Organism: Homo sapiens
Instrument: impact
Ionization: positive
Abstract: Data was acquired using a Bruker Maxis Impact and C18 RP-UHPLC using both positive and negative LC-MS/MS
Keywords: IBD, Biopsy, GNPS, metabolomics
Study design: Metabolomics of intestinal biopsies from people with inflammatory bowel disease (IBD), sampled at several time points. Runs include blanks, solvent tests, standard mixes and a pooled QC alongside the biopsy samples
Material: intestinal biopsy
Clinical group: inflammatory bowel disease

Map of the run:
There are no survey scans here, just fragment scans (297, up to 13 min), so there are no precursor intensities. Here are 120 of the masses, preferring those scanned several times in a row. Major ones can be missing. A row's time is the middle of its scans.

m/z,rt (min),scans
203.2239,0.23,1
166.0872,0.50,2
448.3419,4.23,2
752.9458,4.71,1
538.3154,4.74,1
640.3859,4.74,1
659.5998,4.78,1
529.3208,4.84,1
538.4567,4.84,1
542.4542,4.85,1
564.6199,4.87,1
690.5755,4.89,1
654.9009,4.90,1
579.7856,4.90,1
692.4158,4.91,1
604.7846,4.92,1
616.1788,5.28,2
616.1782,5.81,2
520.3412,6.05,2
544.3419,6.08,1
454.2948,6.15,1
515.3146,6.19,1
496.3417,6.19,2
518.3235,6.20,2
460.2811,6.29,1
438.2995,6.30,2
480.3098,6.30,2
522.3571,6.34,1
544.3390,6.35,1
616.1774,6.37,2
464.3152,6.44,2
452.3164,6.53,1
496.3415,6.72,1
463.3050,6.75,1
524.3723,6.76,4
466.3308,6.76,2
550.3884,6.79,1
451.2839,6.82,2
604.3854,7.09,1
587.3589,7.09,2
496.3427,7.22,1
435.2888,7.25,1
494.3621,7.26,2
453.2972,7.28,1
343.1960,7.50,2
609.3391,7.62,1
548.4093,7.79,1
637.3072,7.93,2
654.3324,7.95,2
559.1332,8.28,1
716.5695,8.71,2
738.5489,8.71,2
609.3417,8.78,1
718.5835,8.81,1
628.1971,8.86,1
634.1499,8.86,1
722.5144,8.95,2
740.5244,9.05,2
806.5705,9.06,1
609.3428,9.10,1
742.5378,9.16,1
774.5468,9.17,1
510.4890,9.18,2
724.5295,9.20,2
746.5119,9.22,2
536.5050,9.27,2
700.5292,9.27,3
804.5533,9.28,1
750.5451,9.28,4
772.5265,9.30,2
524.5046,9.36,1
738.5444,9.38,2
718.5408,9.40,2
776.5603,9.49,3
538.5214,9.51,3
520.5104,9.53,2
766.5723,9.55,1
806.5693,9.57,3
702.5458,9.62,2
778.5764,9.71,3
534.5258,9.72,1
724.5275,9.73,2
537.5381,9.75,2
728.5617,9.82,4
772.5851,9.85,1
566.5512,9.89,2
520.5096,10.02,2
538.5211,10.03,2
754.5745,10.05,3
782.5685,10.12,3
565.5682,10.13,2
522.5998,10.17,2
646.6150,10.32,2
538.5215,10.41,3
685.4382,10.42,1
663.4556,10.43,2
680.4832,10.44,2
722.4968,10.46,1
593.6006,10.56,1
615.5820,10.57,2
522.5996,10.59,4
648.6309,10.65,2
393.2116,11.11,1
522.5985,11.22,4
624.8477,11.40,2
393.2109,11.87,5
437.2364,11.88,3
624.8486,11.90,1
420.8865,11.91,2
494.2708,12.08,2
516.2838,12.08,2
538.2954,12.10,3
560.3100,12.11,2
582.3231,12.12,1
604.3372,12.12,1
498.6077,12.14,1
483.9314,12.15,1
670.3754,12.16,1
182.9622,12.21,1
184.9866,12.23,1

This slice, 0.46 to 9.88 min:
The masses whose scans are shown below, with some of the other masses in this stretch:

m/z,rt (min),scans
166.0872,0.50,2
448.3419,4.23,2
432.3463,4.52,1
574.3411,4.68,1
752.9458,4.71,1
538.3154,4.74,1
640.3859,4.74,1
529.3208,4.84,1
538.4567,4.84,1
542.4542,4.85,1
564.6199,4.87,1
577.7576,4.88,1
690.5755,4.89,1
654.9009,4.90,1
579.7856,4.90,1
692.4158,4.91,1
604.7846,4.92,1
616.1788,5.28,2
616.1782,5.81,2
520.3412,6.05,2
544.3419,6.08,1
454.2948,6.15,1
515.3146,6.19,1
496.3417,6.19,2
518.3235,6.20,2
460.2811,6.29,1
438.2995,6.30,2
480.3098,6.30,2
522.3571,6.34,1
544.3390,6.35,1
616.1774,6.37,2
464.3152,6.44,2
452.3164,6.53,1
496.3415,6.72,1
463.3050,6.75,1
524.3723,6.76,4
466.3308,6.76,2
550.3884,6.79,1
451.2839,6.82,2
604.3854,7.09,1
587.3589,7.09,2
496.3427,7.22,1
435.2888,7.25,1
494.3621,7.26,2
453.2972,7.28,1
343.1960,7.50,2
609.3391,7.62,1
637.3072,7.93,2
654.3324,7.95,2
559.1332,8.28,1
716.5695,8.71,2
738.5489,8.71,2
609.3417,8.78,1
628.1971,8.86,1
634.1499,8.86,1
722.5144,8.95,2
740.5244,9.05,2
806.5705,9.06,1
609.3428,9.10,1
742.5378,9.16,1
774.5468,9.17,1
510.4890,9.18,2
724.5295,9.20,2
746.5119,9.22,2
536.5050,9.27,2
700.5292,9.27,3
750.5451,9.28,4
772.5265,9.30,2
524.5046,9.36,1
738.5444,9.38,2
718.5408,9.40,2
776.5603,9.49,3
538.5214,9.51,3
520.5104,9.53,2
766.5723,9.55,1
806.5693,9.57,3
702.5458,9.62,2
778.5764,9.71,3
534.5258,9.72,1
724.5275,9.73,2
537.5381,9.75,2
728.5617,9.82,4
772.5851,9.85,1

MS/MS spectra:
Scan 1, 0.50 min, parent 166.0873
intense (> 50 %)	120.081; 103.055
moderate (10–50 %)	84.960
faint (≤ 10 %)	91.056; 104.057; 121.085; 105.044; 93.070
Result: Best structure, with high confidence: Phenylalanine, NC(Cc1ccccc1)C(=O)O (C9H11NO2, [M+H]+). Confidence 0.93.
Structure candidates for C9H11NO2 [M+H]+, most likely first: Phenylalanine, NC(Cc1ccccc1)C(=O)O 0.93; other 0.07
Peaks: 91.056 = C7H7+ benzyl/tropylium; 93.070 = C7H9+ (*Cc1ccccc1); 103.055 = C8H7+ (CH5NO2 lost); 120.081 = C8H10N+ phenylalanine immonium

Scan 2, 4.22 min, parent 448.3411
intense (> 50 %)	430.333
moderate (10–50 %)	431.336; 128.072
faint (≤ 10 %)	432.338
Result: The ion is C27H46NO4+. Confidence 1.00.
Peaks: 128.072 = C6H10NO2+; 430.333 = C27H44NO3+ (H2O lost)

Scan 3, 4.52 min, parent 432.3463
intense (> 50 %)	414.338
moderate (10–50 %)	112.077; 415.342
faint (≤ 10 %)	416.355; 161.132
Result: [M+H]+ of C27H45NO3; a weak lead is CC1CNC2C(C)C3C(CC4C5CCC6CC(O)CCC6(C)C5CCC43C)OC2(O)C1 or something close to it. Confidence 0.51.
Structure candidates for C27H45NO3 [M+H]+, most likely first: CC1CNC2C(C)C3C(CC4C5CCC6CC(O)CCC6(C)C5CCC43C)OC2(O)C1 0.35; CC1CNC2(CC1O)OC1CC3C4CCC5CC(O)CCC5(C)C4CCC3(C)C1C2C 0.06; Peimine, CC1CCC2N(C1)CC1C3CC4C(CC(O)C5CC(O)CCC54C)C3CCC1C2(C)O 0.03; other 0.56
Peaks: 112.077 = C6H10NO+; 414.338 = C27H44NO2+ (H2O lost)

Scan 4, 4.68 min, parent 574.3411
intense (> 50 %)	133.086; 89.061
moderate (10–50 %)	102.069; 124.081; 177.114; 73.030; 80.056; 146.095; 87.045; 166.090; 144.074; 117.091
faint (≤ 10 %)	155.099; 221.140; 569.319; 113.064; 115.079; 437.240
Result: Low-mass fragments fit 89.061 C4H9O2+, 87.045 C4H7O2+. Often a marker: 89.061 (polyethylene glycol unit); isomers are possible. No formula scored well. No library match.

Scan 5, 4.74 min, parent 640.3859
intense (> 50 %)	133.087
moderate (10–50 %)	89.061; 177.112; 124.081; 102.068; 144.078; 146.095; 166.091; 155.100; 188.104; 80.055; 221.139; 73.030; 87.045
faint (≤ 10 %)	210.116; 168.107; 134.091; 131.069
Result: Low-mass fragments fit 133.087 C6H13O3+, 89.061 C4H9O2+, 87.045 C4H7O2+. Often a marker: 133.087 (polyethylene glycol unit), 89.061 (polyethylene glycol unit); isomers are possible. No formula scored well. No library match.

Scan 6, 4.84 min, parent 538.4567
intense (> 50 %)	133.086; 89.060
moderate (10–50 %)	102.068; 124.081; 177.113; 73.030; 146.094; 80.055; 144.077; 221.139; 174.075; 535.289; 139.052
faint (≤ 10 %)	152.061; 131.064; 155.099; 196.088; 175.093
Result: Low-mass fragments fit 144.077 C5H10N3O2+, 133.086 C6H13O3+, 89.060 C4H9O2+. Often a marker: 133.086 (polyethylene glycol unit), 89.060 (polyethylene glycol unit); isomers are possible. No formula scored well. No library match.

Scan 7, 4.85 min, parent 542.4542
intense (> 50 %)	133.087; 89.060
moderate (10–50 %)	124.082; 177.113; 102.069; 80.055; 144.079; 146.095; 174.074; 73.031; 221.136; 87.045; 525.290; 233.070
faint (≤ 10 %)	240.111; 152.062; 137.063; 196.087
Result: Low-mass fragments fit 133.087 C6H13O3+, 89.060 C4H9O2+, 87.045 C4H7O2+. Often a marker: 133.087 (polyethylene glycol unit), 89.060 (polyethylene glycol unit); isomers are possible. No formula scored well. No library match.

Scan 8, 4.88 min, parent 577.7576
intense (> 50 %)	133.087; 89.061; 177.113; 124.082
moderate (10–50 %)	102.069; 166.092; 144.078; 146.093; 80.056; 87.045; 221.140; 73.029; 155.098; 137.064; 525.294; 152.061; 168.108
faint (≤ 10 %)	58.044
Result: Low-mass fragments fit 133.087 C6H13O3+, 89.061 C4H9O2+, 73.029 C3H5O2+. Often a marker: 133.087 (polyethylene glycol unit), 89.061 (polyethylene glycol unit); isomers are possible. No formula scored well. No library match.

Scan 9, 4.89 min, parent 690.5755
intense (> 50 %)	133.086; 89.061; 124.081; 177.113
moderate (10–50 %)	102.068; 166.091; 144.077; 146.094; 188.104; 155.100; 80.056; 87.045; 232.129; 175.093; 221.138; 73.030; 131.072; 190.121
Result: Low-mass fragments fit 144.077 C5H10N3O2+, 89.061 C4H9O2+. Often a marker: 89.061 (polyethylene glycol unit); isomers are possible. No formula scored well. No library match.

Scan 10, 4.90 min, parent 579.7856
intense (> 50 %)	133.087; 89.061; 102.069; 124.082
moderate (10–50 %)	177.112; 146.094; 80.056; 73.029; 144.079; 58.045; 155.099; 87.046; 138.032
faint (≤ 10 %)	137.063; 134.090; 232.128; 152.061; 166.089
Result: Low-mass fragments fit 133.087 C6H13O3+, 73.029 C3H5O2+. Often a marker: 133.087 (polyethylene glycol unit); isomers are possible. No formula scored well. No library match.

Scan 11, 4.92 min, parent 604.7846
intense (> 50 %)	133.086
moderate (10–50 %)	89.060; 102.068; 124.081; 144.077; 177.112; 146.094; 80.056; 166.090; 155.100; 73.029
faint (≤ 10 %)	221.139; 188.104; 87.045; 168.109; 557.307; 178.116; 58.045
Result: Low-mass fragments fit 144.077 C5H10N3O2+, 89.060 C4H9O2+, 87.045 C4H7O2+, 73.029 C3H5O2+. Often a marker: 89.060 (polyethylene glycol unit); isomers are possible. No formula scored well. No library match.

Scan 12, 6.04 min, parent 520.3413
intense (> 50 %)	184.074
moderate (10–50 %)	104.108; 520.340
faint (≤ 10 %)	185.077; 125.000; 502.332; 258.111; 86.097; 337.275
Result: Level 3: LPC 18:2 | C26H50NO7P | [M+H]+. Double-bond position and branching are not determined.
Peaks: 86.097 = C5H12N+; 104.108 = C5H14NO+; 125.000 = C2H6O4P+; 184.074 = C5H15NO4P+; 258.111 = C8H21NO6P+; 502.332 = C26H49NO6P+ (H2O lost); 520.340 = precursor

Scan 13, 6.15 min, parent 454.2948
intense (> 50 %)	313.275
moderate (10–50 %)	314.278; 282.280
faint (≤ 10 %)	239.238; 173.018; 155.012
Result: Fragments are those of a lysophosphatidylethanolamine. Mass fits LPE 16:0, C21H44NO7P, as [M+H]+.
Peaks: 239.238 = C16H31O+; 282.280 = C18H36NO+ (C3H9O6P lost); 313.275 = C19H37O3+ (C2H8NO4P lost)

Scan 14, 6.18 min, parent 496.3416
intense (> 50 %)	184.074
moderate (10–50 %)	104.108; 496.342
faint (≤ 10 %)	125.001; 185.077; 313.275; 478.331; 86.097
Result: lysophosphatidylcholine; LPC 16:0; C24H50NO7P; [M+H]+.
Peaks: 104.108 = C5H14NO+; 125.001 = C2H6O4P+; 184.074 = C5H15NO4P+; 313.275 = C19H37O3+ (C5H14NO4P lost); 478.331 = C24H49NO6P+ (H2O lost); 496.342 = precursor

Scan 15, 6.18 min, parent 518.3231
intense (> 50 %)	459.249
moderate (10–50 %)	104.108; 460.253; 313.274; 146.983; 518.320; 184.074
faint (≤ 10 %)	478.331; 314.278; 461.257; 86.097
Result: Elutes with scan 14, and together they fit one molecule, C24H50NO7P, as [M+H]+ there and [M+Na]+ here. Level 3: C24H50NO7P | [M+Na]+ | LPC 16:0 or isomer.
Peaks: 86.097 = C5H12N+; 104.108 = C5H14NO+; 146.983 = C2H5NaO4P+; 313.274 = C19H37O3+; 459.249 = C21H41NaO7P+ (C3H9N lost); 518.320 = precursor

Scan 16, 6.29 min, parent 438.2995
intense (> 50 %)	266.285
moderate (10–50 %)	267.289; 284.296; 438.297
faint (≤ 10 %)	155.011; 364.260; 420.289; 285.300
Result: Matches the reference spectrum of LPE O-16:1: C21H44NO6P, ion [M+H]+.
Peaks: 155.011 = C3H8O5P+; 266.285 = C18H36N+ (C3H9O6P lost); 284.296 = C18H38NO+ (C3H7O5P lost); 420.289 = C21H43NO5P+ (H2O lost); 438.297 = precursor

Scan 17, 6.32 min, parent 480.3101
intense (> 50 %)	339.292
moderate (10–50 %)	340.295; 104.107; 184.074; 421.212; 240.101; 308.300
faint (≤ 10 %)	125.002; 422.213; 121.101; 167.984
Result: The ion is C23H47NO7P+. Confidence 1.00.
Peaks: 104.107 = C5H14NO+; 121.101 = C9H13+; 184.074 = C5H15NO4P+; 240.101 = C8H19NO5P+; 339.292 = C21H39O3+ (C2H8NO4P lost)

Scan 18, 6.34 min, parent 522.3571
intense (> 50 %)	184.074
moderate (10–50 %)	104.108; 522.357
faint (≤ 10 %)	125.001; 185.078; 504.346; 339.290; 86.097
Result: [M+H]+ of LPC 18:1, C26H52NO7P (rule-based lipid annotation). Double-bond position and branching are not determined.
Peaks: 104.108 = C5H14NO+; 125.001 = C2H6O4P+; 184.074 = C5H15NO4P+; 339.290 = C21H39O3+ (C5H14NO4P lost); 504.346 = C26H51NO6P+ (H2O lost); 522.357 = precursor

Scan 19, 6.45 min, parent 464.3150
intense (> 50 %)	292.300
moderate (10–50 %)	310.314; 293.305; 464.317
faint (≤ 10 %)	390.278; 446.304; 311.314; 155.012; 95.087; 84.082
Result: C23H47NO6P+; most likely C23H46NO6P as [M+H]+. No structure assigned. Confidence 0.99. Likely class: Glycerophospholipids.
Structure candidates for C23H46NO6P [M+H]+, most likely first: CCCCCC=CCC=CCCCCCCCCNCCOP(=O)(O)OCC(O)CO (in silico) 0.14; other 0.86
Peaks: 292.300 = C20H38N+ (C3H9O6P lost); 390.278 = C20H41NO4P+ (C3H6O2 lost); 446.304 = C23H45NO5P+ (H2O lost); 464.317 = precursor

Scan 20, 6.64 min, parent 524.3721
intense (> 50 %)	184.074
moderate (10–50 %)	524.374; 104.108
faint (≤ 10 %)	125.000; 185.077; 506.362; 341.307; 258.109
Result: Lipid: LPC 18:0 (C26H54NO7P, [M+H]+). Branching and the place of the chain on the backbone are not determined.
Peaks: 104.108 = C5H14NO+; 125.000 = C2H6O4P+; 184.074 = C5H15NO4P+; 341.307 = C21H41O3+ (C5H14NO4P lost); 506.362 = C26H53NO6P+ (H2O lost); 524.374 = precursor

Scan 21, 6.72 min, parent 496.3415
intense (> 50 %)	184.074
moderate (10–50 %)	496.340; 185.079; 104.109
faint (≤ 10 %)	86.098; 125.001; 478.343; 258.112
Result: The ion is C24H51NO7P+. Confidence 0.99.
Peaks: 125.001 = C2H6O4P+; 184.074 = C5H15NO4P+; 258.112 = C8H21NO6P+; 496.340 = precursor

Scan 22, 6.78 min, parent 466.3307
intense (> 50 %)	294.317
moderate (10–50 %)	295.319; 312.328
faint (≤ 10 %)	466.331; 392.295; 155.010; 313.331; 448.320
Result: C23H49NO6P+; most likely C23H48NO6P as [M+H]+. No structure assigned. Confidence 0.98.
Structure candidates for C23H48NO6P [M+H]+, most likely first: CCCCCCCCC=CCCCCCCCCNCCOP(=O)(O)OCC(O)CO (in silico) 0.09; other 0.91
Peaks: 155.010 = C3H8O5P+; 294.317 = C20H40N+ (C3H9O6P lost); 312.328 = C20H42NO+ (C3H7O5P lost); 392.295 = C20H43NO4P+ (C3H6O2 lost); 448.320 = C23H47NO5P+ (H2O lost); 466.331 = precursor

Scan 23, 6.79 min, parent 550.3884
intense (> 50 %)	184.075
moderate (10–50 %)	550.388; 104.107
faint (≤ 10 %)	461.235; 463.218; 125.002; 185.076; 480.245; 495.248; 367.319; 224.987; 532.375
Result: lysophosphatidylcholine; LPC 20:1; C28H56NO7P; [M+H]+. Double-bond position and branching are not determined.
Peaks: 104.107 = C5H14NO+; 184.075 = C5H15NO4P+; 550.388 = precursor

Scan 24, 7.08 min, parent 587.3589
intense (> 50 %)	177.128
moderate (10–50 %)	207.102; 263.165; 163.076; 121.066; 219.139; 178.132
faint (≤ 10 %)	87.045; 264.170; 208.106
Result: Level 2: C34H50O8 | [M+H]+ | CC(C)(C)c1cc(CCC(=O)OCCOCCOCCOC(=O)CCc2cc(C)c(O)c(C(C)(C)C)c2)cc(C)c1O Stereochemistry is not determined.
Peaks: 87.045 = C4H7O2+; 121.066 = C8H9O+; 163.076 = C10H11O2+; 177.128 = C12H17O+ (*Cc1cc(C)c(O)c(C(C)(C)C)c1); 207.102 = C12H15O3+; 219.139 = C14H19O2+ (*C(=O)CCc1cc(C)c(O)c(C(C)(C)C)c1); 263.165 = C16H23O3+ (*CCOC(=O)CCc1cc(C)c(O)c(C(C)(C)C)c1)

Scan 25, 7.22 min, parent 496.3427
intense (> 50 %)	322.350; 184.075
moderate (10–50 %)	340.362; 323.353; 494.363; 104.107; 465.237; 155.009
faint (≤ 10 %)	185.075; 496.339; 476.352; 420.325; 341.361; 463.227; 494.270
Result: LPC 16:0, C24H50NO7P, [M+H]+; lysophosphatidylcholine by its class-specific fragments.
Peaks: 104.107 = C5H14NO+; 322.350 = C22H44N+ (C2H7O7P lost); 420.325 = C22H47NO4P+ (C2H4O3 lost); 496.339 = precursor

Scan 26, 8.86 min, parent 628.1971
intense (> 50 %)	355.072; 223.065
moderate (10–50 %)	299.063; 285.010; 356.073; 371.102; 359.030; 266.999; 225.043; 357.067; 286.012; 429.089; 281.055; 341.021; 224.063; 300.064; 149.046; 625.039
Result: Likely siloxane background ion. Confidence 0.95.

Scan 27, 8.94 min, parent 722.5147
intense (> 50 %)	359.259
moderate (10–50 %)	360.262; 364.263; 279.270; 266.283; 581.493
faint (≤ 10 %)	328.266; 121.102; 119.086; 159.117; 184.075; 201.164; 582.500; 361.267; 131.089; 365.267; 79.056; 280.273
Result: The ion is C41H73NO7P+. Confidence 1.00.
Peaks: 119.086 = C9H11+; 121.102 = C9H13+; 159.117 = C12H15+; 201.164 = C15H21+; 279.270 = C19H35O+; 328.266 = C22H34NO+; 359.259 = C23H35O3+; 364.263 = C18H39NO4P+

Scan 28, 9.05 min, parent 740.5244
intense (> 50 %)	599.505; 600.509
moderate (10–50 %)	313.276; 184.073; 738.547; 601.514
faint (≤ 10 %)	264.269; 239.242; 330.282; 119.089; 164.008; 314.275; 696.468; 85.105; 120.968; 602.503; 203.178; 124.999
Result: The ion is C41H75NO8P+. Confidence 1.00.
Peaks: 184.073 = C5H15NO4P+; 264.269 = C18H34N+; 313.276 = C19H37O3+; 330.282 = C22H36NO+; 599.505 = C39H67O4+ (C2H8NO4P lost)

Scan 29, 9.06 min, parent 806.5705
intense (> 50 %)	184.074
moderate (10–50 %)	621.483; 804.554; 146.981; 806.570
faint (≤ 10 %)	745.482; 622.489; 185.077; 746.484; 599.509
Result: C46H81NO8P+; most likely C46H80NO8P as [M+H]+. No structure assigned. Confidence 0.94.
Peaks: 184.074 = C5H15NO4P+; 806.570 = precursor

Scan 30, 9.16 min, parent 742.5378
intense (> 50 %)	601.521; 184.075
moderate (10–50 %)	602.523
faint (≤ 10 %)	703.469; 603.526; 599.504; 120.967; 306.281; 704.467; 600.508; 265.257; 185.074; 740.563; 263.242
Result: The ion is C41H77NO8P+. Confidence 0.99.
Peaks: 184.075 = C5H15NO4P+; 306.281 = C20H36NO+; 599.504 = C39H67O4+; 601.521 = C39H69O4+ (C2H8NO4P lost)

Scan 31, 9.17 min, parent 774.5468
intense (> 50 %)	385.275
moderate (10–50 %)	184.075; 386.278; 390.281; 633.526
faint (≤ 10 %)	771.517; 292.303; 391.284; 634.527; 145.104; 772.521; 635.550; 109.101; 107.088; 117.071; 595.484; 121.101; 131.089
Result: The ion is C45H77NO7P+. Confidence 1.00.
Peaks: 109.101 = C8H13+; 117.071 = C9H9+; 121.101 = C9H13+; 184.075 = C5H15NO4P+; 390.281 = C27H36NO+; 633.526 = C43H69O3+ (C2H8NO4P lost)

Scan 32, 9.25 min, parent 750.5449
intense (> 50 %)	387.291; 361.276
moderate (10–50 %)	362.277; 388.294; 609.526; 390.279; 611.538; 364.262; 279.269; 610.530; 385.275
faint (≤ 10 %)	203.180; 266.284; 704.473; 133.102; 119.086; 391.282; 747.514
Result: C43H77NO7P+; most likely C43H76NO7P as [M+H]+. No structure assigned. Confidence 0.97. Likely class: Glycerophospholipids.
Peaks: 119.086 = C9H11+; 133.102 = C10H13+; 203.180 = C15H23+; 266.284 = C18H36N+; 279.269 = C19H35O+; 361.276 = C23H37O3+; 364.262 = C18H39NO4P+; 387.291 = C25H39O3+; 609.526 = C41H69O3+ (C2H8NO4P lost)

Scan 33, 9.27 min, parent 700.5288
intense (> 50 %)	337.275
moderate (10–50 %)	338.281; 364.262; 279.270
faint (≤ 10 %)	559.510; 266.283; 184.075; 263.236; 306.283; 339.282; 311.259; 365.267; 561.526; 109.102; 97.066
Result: The ion is C39H75NO7P+. Confidence 1.00. Likely class: Glycerophospholipids.
Peaks: 184.075 = C5H15NO4P+; 279.270 = C19H35O+; 311.259 = C19H35O3+; 337.275 = C21H37O3+; 364.262 = C18H39NO4P+; 559.510 = C37H67O3+ (C2H8NO4P lost)

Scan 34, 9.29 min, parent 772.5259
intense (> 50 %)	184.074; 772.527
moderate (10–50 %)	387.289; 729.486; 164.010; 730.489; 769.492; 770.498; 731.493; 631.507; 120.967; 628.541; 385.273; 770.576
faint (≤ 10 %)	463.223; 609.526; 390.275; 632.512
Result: Comes out with scan 32, and together they fit one molecule, C43H76NO7P, as [M+H]+ there and [M+Na]+ here. That would make the ion C43H76NNaO7P+.
Peaks: 164.010 = C2H8NNaO4P+; 387.289 = C23H40NaO3+; 390.275 = C18H42NNaO4P+; 463.223 = C23H37NaO6P+; 729.486 = C41H71NaO7P+ (C2H5N lost); 772.527 = precursor

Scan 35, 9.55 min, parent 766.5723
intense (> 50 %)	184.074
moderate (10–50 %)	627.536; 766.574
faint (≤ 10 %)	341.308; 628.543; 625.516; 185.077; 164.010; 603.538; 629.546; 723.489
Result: Best ion formula, uncertain: C44H81NO7P+. Confidence 0.87. Likely class: Glycerophospholipids.
Peaks: 184.074 = C5H15NO4P+; 341.308 = C21H41O3+; 627.536 = C41H71O4+ (C3H10NO3P lost); 628.543 = C37H75NO4P+ (C7H6O3 lost); 766.574 = precursor

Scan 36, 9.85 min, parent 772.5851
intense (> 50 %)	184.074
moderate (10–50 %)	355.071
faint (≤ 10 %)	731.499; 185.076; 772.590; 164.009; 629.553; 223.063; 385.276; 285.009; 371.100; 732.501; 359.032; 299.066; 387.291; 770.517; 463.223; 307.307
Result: Best ion formula, uncertain: C43H83NO8P+. Confidence 0.90.
Peaks: 184.074 = C5H15NO4P+; 385.276 = C25H37O3+; 629.553 = C41H73O4+; 772.590 = precursor

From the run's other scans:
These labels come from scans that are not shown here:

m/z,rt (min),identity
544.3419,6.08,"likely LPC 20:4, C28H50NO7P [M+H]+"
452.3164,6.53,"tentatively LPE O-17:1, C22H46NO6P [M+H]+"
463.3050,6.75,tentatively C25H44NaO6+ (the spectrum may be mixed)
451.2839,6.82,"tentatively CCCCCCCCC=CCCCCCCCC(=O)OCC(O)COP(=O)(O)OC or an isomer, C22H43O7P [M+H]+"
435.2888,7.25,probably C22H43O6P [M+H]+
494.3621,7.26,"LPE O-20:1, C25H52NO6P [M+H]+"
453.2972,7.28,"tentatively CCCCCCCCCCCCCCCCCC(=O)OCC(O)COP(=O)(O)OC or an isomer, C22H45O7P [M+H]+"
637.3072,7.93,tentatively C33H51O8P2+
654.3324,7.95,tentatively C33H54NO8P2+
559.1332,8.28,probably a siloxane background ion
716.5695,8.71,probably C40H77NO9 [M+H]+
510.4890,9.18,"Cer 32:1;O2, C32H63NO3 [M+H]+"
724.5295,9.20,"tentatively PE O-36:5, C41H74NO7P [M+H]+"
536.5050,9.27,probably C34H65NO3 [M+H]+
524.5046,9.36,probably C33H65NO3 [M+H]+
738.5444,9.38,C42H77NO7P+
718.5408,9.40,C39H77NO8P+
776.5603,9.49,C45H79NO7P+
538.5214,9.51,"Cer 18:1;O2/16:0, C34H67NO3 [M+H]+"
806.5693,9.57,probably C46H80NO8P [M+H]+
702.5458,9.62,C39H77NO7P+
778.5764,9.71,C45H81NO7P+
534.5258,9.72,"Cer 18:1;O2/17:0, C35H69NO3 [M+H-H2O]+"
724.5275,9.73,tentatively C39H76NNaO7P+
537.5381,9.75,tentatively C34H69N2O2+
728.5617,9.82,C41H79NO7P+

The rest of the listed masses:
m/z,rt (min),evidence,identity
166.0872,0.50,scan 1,"Phenylalanine, C9H11NO2 [M+H]+"
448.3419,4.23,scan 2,C27H46NO4+
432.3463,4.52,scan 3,"tentatively CC1CNC2C(C)C3C(CC4C5CCC6CC(O)CCC6(C)C5CCC43C)OC2(O)C1 or an isomer, C27H45NO3 [M+H]+"
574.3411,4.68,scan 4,unassigned
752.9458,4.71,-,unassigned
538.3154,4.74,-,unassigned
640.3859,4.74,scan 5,unassigned
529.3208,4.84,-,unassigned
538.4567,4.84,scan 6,unassigned
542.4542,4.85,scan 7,unassigned
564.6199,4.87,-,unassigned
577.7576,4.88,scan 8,unassigned
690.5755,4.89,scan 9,unassigned
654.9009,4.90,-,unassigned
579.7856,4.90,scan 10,unassigned
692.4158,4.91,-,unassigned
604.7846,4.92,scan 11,unassigned
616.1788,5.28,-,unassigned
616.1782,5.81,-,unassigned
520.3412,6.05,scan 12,"LPC 18:2, C26H50NO7P [M+H]+"
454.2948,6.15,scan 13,"LPE 16:0, C21H44NO7P [M+H]+"
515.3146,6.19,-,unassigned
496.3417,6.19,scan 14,"LPC 16:0, C24H50NO7P [M+H]+"
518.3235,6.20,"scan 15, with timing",probably [M+Na]+ of the molecule that gives 496.3417 (LPC 16:0)
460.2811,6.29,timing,probably [M+Na]+ of the molecule that gives 438.2995 (putatively LPE O-16:1)
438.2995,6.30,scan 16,"putatively LPE O-16:1, C21H44NO6P [M+H]+"
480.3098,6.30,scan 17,C23H47NO7P+
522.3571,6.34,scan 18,"LPC 18:1, C26H52NO7P [M+H]+"
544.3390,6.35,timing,probably [M+Na]+ of the molecule that gives 522.3571 (LPC 18:1)
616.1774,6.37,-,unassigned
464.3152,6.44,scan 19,probably C23H46NO6P [M+H]+
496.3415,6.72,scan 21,C24H51NO7P+
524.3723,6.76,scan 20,"LPC 18:0, C26H54NO7P [M+H]+"
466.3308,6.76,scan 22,probably C23H48NO6P [M+H]+
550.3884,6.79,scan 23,"LPC 20:1, C28H56NO7P [M+H]+"
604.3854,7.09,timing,"probably [M+NH4]+ of the molecule that gives 587.3589 (C34H50O8), usually a lab contaminant"
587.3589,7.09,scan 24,"putatively Cc1cc(CCC(=O)OCCOCCOCCOC(=O)CCc2cc(C)c(O)c(C(C)(C)C)c2)cc(C(C)(C)C)c1O, C34H50O8 [M+H]+, usually a lab contaminant"
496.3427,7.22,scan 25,"LPC 16:0, C24H50NO7P [M+H]+"
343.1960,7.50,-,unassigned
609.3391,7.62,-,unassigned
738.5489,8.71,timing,probably [M+Na]+ of the molecule that gives 716.5695 (C40H77NO9)
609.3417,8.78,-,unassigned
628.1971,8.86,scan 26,probably a siloxane background ion
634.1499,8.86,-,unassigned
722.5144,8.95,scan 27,C41H73NO7P+
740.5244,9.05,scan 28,C41H75NO8P+
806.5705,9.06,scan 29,probably C46H80NO8P [M+H]+
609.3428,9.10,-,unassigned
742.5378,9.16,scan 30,C41H77NO8P+
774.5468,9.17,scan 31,C45H77NO7P+
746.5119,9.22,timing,probably [M+Na]+ of the molecule that gives 724.5295 (tentatively PE O-36:5)
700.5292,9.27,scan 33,C39H75NO7P+
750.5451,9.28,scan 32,probably C43H76NO7P [M+H]+
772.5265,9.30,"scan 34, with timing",probably [M+Na]+ of the molecule that gives 750.5451 (C43H76NO7P)
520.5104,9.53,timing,probably [M+H-H2O]+ of the molecule that gives 538.5214 (Cer 18:1;O2/16:0)
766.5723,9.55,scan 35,tentatively C44H81NO7P+
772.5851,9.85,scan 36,tentatively C43H83NO8P+

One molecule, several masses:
- At 6.19 min, 2 masses probably come from one molecule, LPC 16:0 (C24H50NO7P): 496.3417 [M+H]+ and 518.3235 [M+Na]+.
- At 6.30 min, 2 masses probably come from one molecule, putatively LPE O-16:1 (C21H44NO6P): 438.2995 [M+H]+ and 460.2811 [M+Na]+.
- At 6.34 min, 2 masses probably come from one molecule, LPC 18:1 (C26H52NO7P): 522.3571 [M+H]+ and 544.3390 [M+Na]+.
- At 7.09 min, 2 masses probably come from one molecule, putatively Cc1cc(CCC(=O)OCCOCCOCCOC(=O)CCc2cc(C)c(O)c(C(C)(C)C)c2)cc(C(C)(C)C)c1O (C34H50O8), usually a lab contaminant: 587.3589 [M+H]+ and 604.3854 [M+NH4]+.
- At 8.71 min, 2 masses probably come from one molecule, C40H77NO9: 716.5695 [M+H]+ and 738.5489 [M+Na]+.
- At 9.20 min, 2 masses probably come from one molecule, tentatively PE O-36:5 (C41H74NO7P): 724.5295 [M+H]+ and 746.5119 [M+Na]+.
- At 9.28 min, 2 masses probably come from one molecule, C43H76NO7P: 750.5451 [M+H]+ and 772.5265 [M+Na]+.
- At 9.51 min, 2 masses probably come from one molecule, Cer 18:1;O2/16:0 (C34H67NO3): 538.5214 [M+H]+ and 520.5104 [M+H-H2O]+.